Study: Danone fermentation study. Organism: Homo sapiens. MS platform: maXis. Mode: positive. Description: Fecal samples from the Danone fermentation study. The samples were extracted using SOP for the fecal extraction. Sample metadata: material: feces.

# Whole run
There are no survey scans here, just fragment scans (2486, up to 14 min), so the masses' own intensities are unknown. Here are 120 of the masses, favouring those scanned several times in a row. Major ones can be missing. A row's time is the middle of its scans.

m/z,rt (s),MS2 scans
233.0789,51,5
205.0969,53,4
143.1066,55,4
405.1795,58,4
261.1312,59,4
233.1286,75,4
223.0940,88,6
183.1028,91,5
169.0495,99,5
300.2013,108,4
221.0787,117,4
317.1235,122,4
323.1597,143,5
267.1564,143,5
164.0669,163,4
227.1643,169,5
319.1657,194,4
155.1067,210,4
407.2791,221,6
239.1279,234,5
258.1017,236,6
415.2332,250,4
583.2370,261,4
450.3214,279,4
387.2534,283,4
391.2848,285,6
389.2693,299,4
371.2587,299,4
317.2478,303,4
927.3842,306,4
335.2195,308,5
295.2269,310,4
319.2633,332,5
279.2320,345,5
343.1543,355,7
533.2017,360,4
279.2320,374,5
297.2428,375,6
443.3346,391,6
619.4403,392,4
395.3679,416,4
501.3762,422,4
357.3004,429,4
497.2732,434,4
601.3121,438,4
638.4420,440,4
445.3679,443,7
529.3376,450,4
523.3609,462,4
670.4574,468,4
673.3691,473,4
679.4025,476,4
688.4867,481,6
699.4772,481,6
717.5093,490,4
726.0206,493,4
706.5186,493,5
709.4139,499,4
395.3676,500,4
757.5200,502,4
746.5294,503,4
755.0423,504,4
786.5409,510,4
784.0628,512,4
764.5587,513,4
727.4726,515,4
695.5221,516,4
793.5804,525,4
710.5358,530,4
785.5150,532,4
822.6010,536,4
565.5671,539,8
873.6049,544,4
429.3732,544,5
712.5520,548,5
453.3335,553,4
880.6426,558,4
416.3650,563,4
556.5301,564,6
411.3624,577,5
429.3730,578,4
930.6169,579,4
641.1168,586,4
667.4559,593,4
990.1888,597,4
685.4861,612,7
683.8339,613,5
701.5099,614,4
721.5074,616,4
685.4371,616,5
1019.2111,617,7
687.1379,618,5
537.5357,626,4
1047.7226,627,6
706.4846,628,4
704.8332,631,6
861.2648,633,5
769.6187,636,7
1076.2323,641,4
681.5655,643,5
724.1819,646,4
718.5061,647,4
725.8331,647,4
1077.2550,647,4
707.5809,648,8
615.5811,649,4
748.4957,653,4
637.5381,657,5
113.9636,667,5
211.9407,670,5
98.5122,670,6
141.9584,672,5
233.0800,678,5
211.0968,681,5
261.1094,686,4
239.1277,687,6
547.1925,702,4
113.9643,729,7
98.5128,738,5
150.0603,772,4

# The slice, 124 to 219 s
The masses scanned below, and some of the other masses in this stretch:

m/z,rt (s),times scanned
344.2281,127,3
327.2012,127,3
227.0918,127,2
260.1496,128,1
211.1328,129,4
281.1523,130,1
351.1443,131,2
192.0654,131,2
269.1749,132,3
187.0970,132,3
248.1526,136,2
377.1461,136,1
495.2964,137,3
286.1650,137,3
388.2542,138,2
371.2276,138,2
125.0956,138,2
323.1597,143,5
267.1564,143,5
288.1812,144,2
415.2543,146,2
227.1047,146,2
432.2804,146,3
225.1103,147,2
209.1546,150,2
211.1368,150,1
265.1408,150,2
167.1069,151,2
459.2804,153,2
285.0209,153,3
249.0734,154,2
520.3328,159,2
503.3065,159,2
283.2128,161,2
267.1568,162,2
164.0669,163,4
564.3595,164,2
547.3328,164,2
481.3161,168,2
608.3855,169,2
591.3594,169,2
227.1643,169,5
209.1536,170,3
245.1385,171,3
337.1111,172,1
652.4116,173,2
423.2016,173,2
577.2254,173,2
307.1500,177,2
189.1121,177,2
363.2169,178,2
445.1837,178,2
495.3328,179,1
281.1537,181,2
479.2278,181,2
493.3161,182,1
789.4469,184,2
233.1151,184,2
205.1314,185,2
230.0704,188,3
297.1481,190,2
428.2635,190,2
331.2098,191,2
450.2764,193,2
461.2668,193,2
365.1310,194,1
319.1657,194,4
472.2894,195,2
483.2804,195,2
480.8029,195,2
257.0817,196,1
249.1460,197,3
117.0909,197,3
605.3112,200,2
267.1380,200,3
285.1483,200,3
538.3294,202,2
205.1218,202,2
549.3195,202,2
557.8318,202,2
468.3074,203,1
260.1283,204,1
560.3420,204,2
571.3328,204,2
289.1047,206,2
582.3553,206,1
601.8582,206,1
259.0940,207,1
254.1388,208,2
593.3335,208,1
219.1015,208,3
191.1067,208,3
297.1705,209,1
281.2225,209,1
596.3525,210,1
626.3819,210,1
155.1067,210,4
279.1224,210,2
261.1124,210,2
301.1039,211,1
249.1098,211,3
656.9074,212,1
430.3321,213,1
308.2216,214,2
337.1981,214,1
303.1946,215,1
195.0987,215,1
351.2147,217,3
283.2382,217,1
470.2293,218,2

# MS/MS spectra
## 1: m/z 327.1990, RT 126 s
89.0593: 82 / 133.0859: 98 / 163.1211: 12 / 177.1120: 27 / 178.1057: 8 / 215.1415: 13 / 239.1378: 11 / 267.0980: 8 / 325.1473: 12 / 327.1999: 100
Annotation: Ion C18H31O3S+, likely [M+H]+ of C18H30O3S; structure open. Class: Benzene and substituted derivatives.
Structure candidates for C18H30O3S [M+H]+, most likely first: Dodecylbenzenesulfonic acid, CCCCCCCCCCCCc1ccc(S(=O)(=O)O)cc1: 10%; 2-dodecylbenzenesulfonic acid, CCCCCCCCCCCCc1ccccc1S(=O)(=O)O: 3%; none of these: 87%

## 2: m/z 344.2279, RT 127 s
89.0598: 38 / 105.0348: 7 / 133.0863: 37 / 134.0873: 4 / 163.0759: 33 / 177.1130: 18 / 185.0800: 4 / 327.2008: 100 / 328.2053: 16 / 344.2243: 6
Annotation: Appears at about the same time as scan 1, and the two masses fit one molecule, C18H30O3S, as [M+H]+ there and [M+NH4]+ here. From this scan alone: Best structure, with high confidence: heptaethylene glycol, OCCOCCOCCOCCOCCOCCOCCO (C14H30O8, [M+NH4]+).
Structure candidates for C14H30O8 [M+NH4]+, most likely first: heptaethylene glycol, OCCOCCOCCOCCOCCOCCOCCO: 92%; none of these: 8%

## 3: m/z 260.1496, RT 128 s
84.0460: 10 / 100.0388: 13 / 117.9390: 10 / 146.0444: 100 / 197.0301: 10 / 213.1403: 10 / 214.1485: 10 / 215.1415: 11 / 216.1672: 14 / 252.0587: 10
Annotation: Composition C12H22NO5+; not identified further.

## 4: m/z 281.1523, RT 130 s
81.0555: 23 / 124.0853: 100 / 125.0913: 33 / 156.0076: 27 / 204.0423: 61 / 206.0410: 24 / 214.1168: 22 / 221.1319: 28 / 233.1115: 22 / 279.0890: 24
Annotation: Mass differences fit C2H4O2 to 221.1319.

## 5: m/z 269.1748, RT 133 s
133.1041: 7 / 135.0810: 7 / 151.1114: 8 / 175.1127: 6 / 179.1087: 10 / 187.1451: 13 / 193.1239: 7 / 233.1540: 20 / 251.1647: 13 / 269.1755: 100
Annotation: Composition C15H25O4+; not identified further.

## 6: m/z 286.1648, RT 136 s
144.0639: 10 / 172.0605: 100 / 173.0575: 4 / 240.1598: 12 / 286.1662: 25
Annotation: Ion C14H24NO5+, likely [M+H]+ of C14H23NO5; structure open. Class: Carboxylic acids and derivatives.

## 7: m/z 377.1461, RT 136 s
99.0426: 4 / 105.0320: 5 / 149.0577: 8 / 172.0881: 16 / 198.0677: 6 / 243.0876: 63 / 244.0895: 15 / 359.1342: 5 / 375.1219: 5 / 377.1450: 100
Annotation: Riboflavin, Cc1cc2nc3c(=O)[nH]c(=O)nc-3n(CC(O)C(O)C(O)CO)c2cc1C or a close isomer (C17H20N4O6, [M+H]+).
Structure candidates for C17H20N4O6 [M+H]+, most likely first: Riboflavin, Cc1cc2nc3c(=O)[nH]c(=O)nc-3n(CC(O)C(O)C(O)CO)c2cc1C: 48%; Cc1cc2nc(-c3nnco3)c(=O)n(CC(O)C(O)C(O)CO)c2cc1C: 9%; Cc1cccc2c1nc1c(=O)n(C)c(=O)nc-1n2CC(O)C(O)C(O)CO: 9%; Cc1cc2nc3[nH]c(=O)n(CC(O)C(O)C(O)CO)c(=O)c3nc2cc1C: 7%; Cc1cc(CC(O)C(O)C(O)CO)c2nc3[nH]c(=O)[nH]c(=O)c3nc2c1C: 6%; none of these: 21%

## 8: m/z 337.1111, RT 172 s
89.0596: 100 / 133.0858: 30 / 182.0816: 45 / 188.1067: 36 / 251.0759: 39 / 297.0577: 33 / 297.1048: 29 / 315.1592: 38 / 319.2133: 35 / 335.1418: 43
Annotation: By mass alone: 133.0858 C6H13O3+, 89.0596 C4H9O2+.

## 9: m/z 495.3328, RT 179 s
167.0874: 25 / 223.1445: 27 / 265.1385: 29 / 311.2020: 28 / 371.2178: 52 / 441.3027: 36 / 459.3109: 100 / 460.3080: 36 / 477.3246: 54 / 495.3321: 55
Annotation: Mass differences fit 2 H2O to 459.3109.

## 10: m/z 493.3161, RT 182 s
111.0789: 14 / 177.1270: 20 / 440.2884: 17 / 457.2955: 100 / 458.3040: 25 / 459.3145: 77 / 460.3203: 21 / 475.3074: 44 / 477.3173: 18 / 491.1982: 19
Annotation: Mass differences fit 2 H2O to 457.2955. Composition C28H45O7+; not identified further.

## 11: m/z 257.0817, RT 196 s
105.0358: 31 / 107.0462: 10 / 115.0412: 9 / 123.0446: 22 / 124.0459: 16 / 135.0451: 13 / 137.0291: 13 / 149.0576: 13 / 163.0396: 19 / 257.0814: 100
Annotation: Tentative composition C15H13O4+. A better scan would help confirm this.

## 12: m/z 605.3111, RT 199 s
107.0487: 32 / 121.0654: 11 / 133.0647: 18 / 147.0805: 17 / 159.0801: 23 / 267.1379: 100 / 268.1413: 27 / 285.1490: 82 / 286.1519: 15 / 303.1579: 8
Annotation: Composition C36H45O8+; not identified further.

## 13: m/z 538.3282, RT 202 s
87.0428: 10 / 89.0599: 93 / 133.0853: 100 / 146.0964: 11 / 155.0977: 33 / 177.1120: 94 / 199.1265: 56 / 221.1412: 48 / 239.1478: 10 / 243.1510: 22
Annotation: By mass alone: 146.0964 C10H12N+, 89.0599 C4H9O2+.

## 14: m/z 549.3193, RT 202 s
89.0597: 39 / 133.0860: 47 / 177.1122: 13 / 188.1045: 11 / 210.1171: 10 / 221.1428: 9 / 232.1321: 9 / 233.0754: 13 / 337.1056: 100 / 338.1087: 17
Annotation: By mass alone: 133.0860 C6H13O3+, 89.0597 C4H9O2+.

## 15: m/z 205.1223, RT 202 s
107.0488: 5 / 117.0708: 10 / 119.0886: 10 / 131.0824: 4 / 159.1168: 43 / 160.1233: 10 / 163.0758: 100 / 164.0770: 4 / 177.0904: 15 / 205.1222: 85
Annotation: Mass differences fit C2H4 to 177.0904, C3H6 to 163.0758, CH2O2 to 159.1168. Tentative composition C13H17O2+. A better scan would help confirm this.

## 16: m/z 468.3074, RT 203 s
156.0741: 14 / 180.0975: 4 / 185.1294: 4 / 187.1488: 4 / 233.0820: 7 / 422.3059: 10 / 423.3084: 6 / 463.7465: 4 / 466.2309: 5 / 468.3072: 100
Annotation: Tentative composition C24H42N3O6+. A better scan would help confirm this.

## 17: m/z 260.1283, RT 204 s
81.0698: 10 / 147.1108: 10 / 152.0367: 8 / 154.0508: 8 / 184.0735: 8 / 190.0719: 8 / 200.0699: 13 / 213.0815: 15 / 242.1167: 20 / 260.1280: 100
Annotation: Mass differences fit H2O to 242.1167. By mass alone: 81.0698 C6H9+.

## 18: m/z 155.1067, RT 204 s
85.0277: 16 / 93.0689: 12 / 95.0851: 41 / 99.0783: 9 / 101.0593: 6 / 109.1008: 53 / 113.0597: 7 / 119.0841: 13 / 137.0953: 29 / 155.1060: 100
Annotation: Mass differences fit H2O to 137.0953, C3H6 to 113.0597, CH2O2 to 109.1008, C2H4O2 to 95.0851. Ion C9H15O2+, likely [M+H]+ of C9H14O2; structure open. A better scan would help confirm this.
Structure candidates for C9H14O2 [M+H]+, most likely first: Octahydrocoumarin, trans-(-)-, O=C1CCC2CCCCC2O1: 30%; 5-pent-1-enyloxolan-2-one, CCCC=CC1CCC(=O)O1: 16%; 5-(3-methylbut-1-enyl)oxolan-2-one, CC(C)C=CC1CCC(=O)O1: 4%; 5-(2,2-dimethylcyclopropyl)oxolan-2-one, CC1(C)CC1C1CCC(=O)O1: 3%; none of these: 47%

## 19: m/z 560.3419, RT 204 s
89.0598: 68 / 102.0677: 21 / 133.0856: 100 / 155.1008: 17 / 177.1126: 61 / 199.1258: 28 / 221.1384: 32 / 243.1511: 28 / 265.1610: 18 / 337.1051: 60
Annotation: Tentative composition C28H50NO10+. A better scan would help confirm this.

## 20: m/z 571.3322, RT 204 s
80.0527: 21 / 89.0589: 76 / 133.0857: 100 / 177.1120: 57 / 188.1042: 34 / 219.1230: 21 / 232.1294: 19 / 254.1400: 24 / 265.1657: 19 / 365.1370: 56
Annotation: Tentative composition C26H51O13+.

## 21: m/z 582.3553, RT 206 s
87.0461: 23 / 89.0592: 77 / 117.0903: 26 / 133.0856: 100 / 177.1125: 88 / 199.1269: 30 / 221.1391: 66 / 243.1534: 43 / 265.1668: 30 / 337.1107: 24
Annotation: By mass alone: 133.0856 C6H13O3+, 89.0592 C4H9O2+.

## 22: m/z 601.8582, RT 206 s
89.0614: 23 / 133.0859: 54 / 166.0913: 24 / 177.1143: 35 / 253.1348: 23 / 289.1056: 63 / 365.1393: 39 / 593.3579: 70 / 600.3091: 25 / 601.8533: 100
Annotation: By mass alone: 133.0859 C6H13O3+.

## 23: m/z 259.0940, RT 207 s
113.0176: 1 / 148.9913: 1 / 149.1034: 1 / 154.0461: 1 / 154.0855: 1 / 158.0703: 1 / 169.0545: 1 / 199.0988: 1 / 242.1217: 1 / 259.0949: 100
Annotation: Composition C13H16NaO4+; not identified further. This ion alone may not settle the call.

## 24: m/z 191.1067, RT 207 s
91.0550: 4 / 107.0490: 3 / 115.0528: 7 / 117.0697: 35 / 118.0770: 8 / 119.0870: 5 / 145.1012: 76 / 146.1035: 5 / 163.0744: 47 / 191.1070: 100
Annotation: Composition C12H15O2+; not identified further. May be an in-source fragment.

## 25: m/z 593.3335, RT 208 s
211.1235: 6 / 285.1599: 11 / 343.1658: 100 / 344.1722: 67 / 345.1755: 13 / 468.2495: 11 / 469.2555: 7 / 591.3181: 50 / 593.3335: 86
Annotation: Ion C33H45N4O6+, likely [M+H]+ of C33H44N4O6; structure open. Class: Tetrapyrroles and derivatives.
Structure candidates for C33H44N4O6 [M+H]+, most likely first: CCC1=C(C)C(=O)NC1CC1=NC(=Cc2[nH]c(CC3NC(=O)C(CC)C3C)c(C)c2CCC(=O)O)C(CCC(=O)O)=C1C (in silico): 12%; CCC=C(C)C(Cc1[nH]c(C=C2N=C(CC3NC(=O)C(C)=C3CC)C(C)=C2CCC(=O)O)c(CCC(=O)O)c1C)NC=O: 4%; none of these: 84%

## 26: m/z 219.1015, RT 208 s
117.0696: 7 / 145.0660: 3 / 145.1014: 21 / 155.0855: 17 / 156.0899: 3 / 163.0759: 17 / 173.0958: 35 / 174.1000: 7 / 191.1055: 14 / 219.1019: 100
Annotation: Mass differences fit CO to 191.1055, CH2O2 to 173.0958, CH2O2 + H2O to 155.0855, C2H2O3 to 145.1014. Composition C13H15O3+; not identified further.

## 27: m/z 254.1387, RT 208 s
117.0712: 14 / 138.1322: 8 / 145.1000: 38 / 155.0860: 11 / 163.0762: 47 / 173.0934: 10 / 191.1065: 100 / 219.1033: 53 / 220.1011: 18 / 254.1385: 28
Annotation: Mass differences fit C3H9NO2 to 163.0762. Tentative composition C13H20NO4+. A better scan would help confirm this.

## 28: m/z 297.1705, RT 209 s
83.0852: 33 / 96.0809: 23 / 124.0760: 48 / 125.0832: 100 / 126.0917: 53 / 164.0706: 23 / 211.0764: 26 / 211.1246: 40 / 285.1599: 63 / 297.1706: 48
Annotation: By mass alone: 126.0917 C7H12NO+, 124.0760 C7H10NO+, 96.0809 C6H10N+, 83.0852 C6H11+.

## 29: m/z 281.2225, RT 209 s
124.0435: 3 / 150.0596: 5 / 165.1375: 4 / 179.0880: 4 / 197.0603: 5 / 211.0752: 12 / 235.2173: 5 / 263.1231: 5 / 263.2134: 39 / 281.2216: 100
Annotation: Mass differences fit CH2O2 to 235.2173. Tentative composition C16H29N2O2+.

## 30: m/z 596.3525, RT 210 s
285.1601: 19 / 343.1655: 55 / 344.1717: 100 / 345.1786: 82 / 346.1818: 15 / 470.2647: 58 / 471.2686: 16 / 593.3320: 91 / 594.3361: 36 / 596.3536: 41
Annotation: Tentative composition C33H47N4O6+. The selected precursor is its M+1 isotope peak.

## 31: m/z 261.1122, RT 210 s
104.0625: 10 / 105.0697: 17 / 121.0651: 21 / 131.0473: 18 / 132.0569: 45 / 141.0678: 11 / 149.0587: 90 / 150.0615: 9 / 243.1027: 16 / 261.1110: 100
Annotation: Composition C15H17O4+; not identified further.

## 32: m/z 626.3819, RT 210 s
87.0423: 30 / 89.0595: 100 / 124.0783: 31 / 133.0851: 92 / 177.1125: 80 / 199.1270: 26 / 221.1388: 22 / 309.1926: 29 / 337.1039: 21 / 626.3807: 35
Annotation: By mass alone: 89.0595 C4H9O2+.

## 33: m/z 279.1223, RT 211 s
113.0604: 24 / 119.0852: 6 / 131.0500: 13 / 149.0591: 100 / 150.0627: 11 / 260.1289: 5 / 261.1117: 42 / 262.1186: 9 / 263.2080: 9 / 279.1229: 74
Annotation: Mass differences fit H2O to 261.1117. Composition C15H19O5+; not identified further. A better scan would help confirm this.

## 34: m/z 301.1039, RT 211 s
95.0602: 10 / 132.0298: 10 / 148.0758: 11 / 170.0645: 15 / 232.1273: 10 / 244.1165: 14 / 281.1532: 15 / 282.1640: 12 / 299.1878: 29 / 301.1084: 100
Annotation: By mass alone: 95.0602 C5H7N2+.

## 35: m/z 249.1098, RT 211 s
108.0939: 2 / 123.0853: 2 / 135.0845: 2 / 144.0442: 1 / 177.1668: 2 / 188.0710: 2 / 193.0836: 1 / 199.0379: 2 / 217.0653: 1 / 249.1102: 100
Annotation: Tentative composition C12H18NaO4+. A better scan would help confirm this.

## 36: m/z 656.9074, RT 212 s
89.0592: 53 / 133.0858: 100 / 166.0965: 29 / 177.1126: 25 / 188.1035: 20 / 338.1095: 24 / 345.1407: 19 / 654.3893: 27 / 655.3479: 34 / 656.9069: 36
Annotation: By mass alone: 133.0858 C6H13O3+, 89.0592 C4H9O2+.

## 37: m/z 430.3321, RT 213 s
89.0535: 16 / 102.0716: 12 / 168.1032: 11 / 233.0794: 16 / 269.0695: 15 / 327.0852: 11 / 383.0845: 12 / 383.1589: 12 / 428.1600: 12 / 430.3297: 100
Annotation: Tentative composition C27H44NO3+.

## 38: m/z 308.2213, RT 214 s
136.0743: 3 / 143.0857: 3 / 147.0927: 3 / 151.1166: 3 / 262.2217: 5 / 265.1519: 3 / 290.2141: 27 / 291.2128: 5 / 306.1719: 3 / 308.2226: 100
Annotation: Composition C18H30NO3+; not identified further. A better scan would help confirm this.

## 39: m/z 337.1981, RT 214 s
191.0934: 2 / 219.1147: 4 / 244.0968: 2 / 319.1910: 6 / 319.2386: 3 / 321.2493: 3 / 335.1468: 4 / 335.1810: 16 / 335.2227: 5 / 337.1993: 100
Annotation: Tentative composition C15H25N6O3+. A better scan would help confirm this.

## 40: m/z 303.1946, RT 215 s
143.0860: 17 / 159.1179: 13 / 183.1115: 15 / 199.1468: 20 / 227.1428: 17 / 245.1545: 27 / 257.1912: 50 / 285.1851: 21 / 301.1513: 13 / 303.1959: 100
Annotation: Composition C19H27O3+; not identified further. A better scan would help confirm this.

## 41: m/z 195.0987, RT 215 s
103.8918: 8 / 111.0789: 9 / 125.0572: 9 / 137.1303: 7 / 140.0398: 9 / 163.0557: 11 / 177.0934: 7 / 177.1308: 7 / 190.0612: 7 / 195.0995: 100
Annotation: Tentative composition C9H16NaO3+. A better scan would help confirm this.

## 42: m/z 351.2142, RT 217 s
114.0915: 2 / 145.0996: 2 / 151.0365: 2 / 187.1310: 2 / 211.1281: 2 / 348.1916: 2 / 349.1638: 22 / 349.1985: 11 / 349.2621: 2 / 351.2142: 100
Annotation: Tentative composition C18H32NaO5+. A better scan would help confirm this.

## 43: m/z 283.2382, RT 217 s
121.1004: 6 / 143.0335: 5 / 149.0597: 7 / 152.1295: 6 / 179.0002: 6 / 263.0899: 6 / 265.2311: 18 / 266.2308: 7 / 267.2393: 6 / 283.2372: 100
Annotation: Tentative composition C16H31N2O2+. A better scan would help confirm this.

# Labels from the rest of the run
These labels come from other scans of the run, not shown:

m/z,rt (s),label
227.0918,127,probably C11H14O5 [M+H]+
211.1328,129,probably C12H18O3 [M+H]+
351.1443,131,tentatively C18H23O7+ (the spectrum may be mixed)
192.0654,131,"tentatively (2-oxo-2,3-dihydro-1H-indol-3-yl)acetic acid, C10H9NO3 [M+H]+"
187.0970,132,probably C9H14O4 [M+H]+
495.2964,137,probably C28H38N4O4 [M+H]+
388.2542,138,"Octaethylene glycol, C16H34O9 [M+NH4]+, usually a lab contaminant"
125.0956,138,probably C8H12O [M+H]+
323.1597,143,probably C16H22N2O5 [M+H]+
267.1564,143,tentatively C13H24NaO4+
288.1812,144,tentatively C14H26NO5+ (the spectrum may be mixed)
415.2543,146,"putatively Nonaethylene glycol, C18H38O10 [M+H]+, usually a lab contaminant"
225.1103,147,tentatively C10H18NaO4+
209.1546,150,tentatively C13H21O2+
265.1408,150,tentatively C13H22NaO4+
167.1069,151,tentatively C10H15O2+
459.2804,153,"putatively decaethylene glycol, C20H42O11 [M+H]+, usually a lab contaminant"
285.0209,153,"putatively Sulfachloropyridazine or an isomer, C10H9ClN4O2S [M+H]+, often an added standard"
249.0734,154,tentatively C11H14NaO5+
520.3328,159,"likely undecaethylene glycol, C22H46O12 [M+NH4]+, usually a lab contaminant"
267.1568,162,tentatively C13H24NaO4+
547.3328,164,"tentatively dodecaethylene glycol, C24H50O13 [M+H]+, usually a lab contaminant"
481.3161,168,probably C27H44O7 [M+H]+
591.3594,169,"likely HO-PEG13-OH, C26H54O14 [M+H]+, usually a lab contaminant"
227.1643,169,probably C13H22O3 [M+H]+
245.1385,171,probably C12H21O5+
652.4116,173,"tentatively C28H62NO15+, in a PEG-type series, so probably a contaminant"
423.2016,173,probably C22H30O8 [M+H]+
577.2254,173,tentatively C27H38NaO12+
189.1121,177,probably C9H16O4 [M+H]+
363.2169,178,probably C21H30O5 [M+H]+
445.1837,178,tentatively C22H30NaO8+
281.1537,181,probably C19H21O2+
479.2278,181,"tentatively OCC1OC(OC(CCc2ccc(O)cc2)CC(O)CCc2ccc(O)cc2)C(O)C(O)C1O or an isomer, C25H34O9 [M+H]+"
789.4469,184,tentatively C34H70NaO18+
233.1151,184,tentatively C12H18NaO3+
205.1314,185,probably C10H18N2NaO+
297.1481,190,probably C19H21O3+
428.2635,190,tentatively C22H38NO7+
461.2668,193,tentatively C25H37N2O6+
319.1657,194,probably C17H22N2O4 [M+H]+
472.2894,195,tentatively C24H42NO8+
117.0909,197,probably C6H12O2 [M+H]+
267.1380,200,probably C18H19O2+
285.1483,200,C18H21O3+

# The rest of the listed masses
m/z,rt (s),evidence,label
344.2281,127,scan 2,"heptaethylene glycol, C14H30O8 [M+NH4]+, usually a lab contaminant"
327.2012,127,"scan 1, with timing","probably C18H30O3S [M+H]+, though it may just be [M+H]+ of the molecule that gives 344.2281 (heptaethylene glycol), usually a lab contaminant"
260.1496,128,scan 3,C12H22NO5+
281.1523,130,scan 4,unassigned
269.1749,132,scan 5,C15H25O4+
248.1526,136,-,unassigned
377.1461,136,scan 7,"Riboflavin or an isomer, C17H20N4O6 [M+H]+"
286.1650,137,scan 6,probably C14H23NO5 [M+H]+
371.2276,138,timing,"probably [M+H]+ of the molecule that gives 388.2542 (Octaethylene glycol), usually a lab contaminant"
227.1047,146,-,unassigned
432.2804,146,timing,"probably [M+NH4]+ of the molecule that gives 415.2543 (putatively Nonaethylene glycol), usually a lab contaminant"
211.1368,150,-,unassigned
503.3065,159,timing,"probably [M+H]+ of the molecule that gives 520.3328 (likely undecaethylene glycol), usually a lab contaminant"
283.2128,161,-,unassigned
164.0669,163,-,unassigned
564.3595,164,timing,"probably [M+NH4]+ of the molecule that gives 547.3328 (tentatively dodecaethylene glycol), usually a lab contaminant"
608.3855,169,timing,"probably [M+NH4]+ of the molecule that gives 591.3594 (likely HO-PEG13-OH), usually a lab contaminant"
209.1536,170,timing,probably [M+H-H2O]+ of the molecule that gives 227.1643 (C13H22O3)
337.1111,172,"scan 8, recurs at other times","unassigned (perhaps background, or a peak's tail)"
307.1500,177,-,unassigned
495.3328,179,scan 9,unassigned
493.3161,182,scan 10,probably C28H45O7+
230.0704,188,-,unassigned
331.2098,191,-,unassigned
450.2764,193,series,"probably a PEG-type polymer or detergent, in a series 44.026 Da apart in neutral mass"
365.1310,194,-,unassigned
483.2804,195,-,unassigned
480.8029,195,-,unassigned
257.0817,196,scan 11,tentatively C15H13O4+
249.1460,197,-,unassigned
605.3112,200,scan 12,C36H45O8+
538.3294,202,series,"probably a PEG-type polymer or detergent, in a series 44.026 Da apart in neutral mass"
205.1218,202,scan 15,tentatively C13H17O2+
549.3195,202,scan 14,unassigned
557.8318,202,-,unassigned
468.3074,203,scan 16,tentatively C24H42N3O6+
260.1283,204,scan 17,unassigned
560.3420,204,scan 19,tentatively C28H50NO10+
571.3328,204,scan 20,tentatively C26H51O13+
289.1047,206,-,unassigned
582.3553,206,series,"probably a PEG-type polymer or detergent, in a series 44.026 Da apart in neutral mass"
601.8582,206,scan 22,unassigned
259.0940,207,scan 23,probably C13H16NaO4+
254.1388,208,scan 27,tentatively C13H20NO4+
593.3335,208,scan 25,probably C33H44N4O6 [M+H]+
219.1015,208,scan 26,C13H15O3+
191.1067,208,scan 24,C12H15O2+
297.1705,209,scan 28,unassigned
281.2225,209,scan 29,tentatively C16H29N2O2+
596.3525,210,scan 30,perhaps an isotope peak of C33H47N4O6+
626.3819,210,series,"probably a PEG-type polymer or detergent, in a series 44.026 Da apart in neutral mass"
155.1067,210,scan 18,probably C9H14O2 [M+H]+
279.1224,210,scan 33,probably C15H19O5+
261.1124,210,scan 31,C15H17O4+
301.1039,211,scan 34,unassigned
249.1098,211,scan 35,tentatively C12H18NaO4+
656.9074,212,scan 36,unassigned
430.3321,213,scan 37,tentatively C27H44NO3+
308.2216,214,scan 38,probably C18H30NO3+
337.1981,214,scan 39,tentatively C15H25N6O3+
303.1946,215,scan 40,probably C19H27O3+
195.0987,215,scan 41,tentatively C9H16NaO3+
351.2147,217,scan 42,tentatively C18H32NaO5+
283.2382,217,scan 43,tentatively C16H31N2O2+
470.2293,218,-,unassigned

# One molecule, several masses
- At 138 s, 2 masses probably come from one molecule, Octaethylene glycol (C16H34O9), usually a lab contaminant: 388.2542 [M+NH4]+ and 371.2276 [M+H]+.
- At 146 s, 2 masses probably come from one molecule, putatively Nonaethylene glycol (C18H38O10), usually a lab contaminant: 415.2543 [M+H]+ and 432.2804 [M+NH4]+.
- At 159 s, 2 masses probably come from one molecule, likely undecaethylene glycol (C22H46O12), usually a lab contaminant: 520.3328 [M+NH4]+ and 503.3065 [M+H]+.
- At 164 s, 2 masses probably come from one molecule, tentatively dodecaethylene glycol (C24H50O13), usually a lab contaminant: 547.3328 [M+H]+ and 564.3595 [M+NH4]+.
- At 169 s, 2 masses probably come from one molecule, likely HO-PEG13-OH (C26H54O14), usually a lab contaminant: 591.3594 [M+H]+ and 608.3855 [M+NH4]+.
- At 169 s, 2 masses probably come from one molecule, C13H22O3: 227.1643 [M+H]+ and 209.1536 [M+H-H2O]+.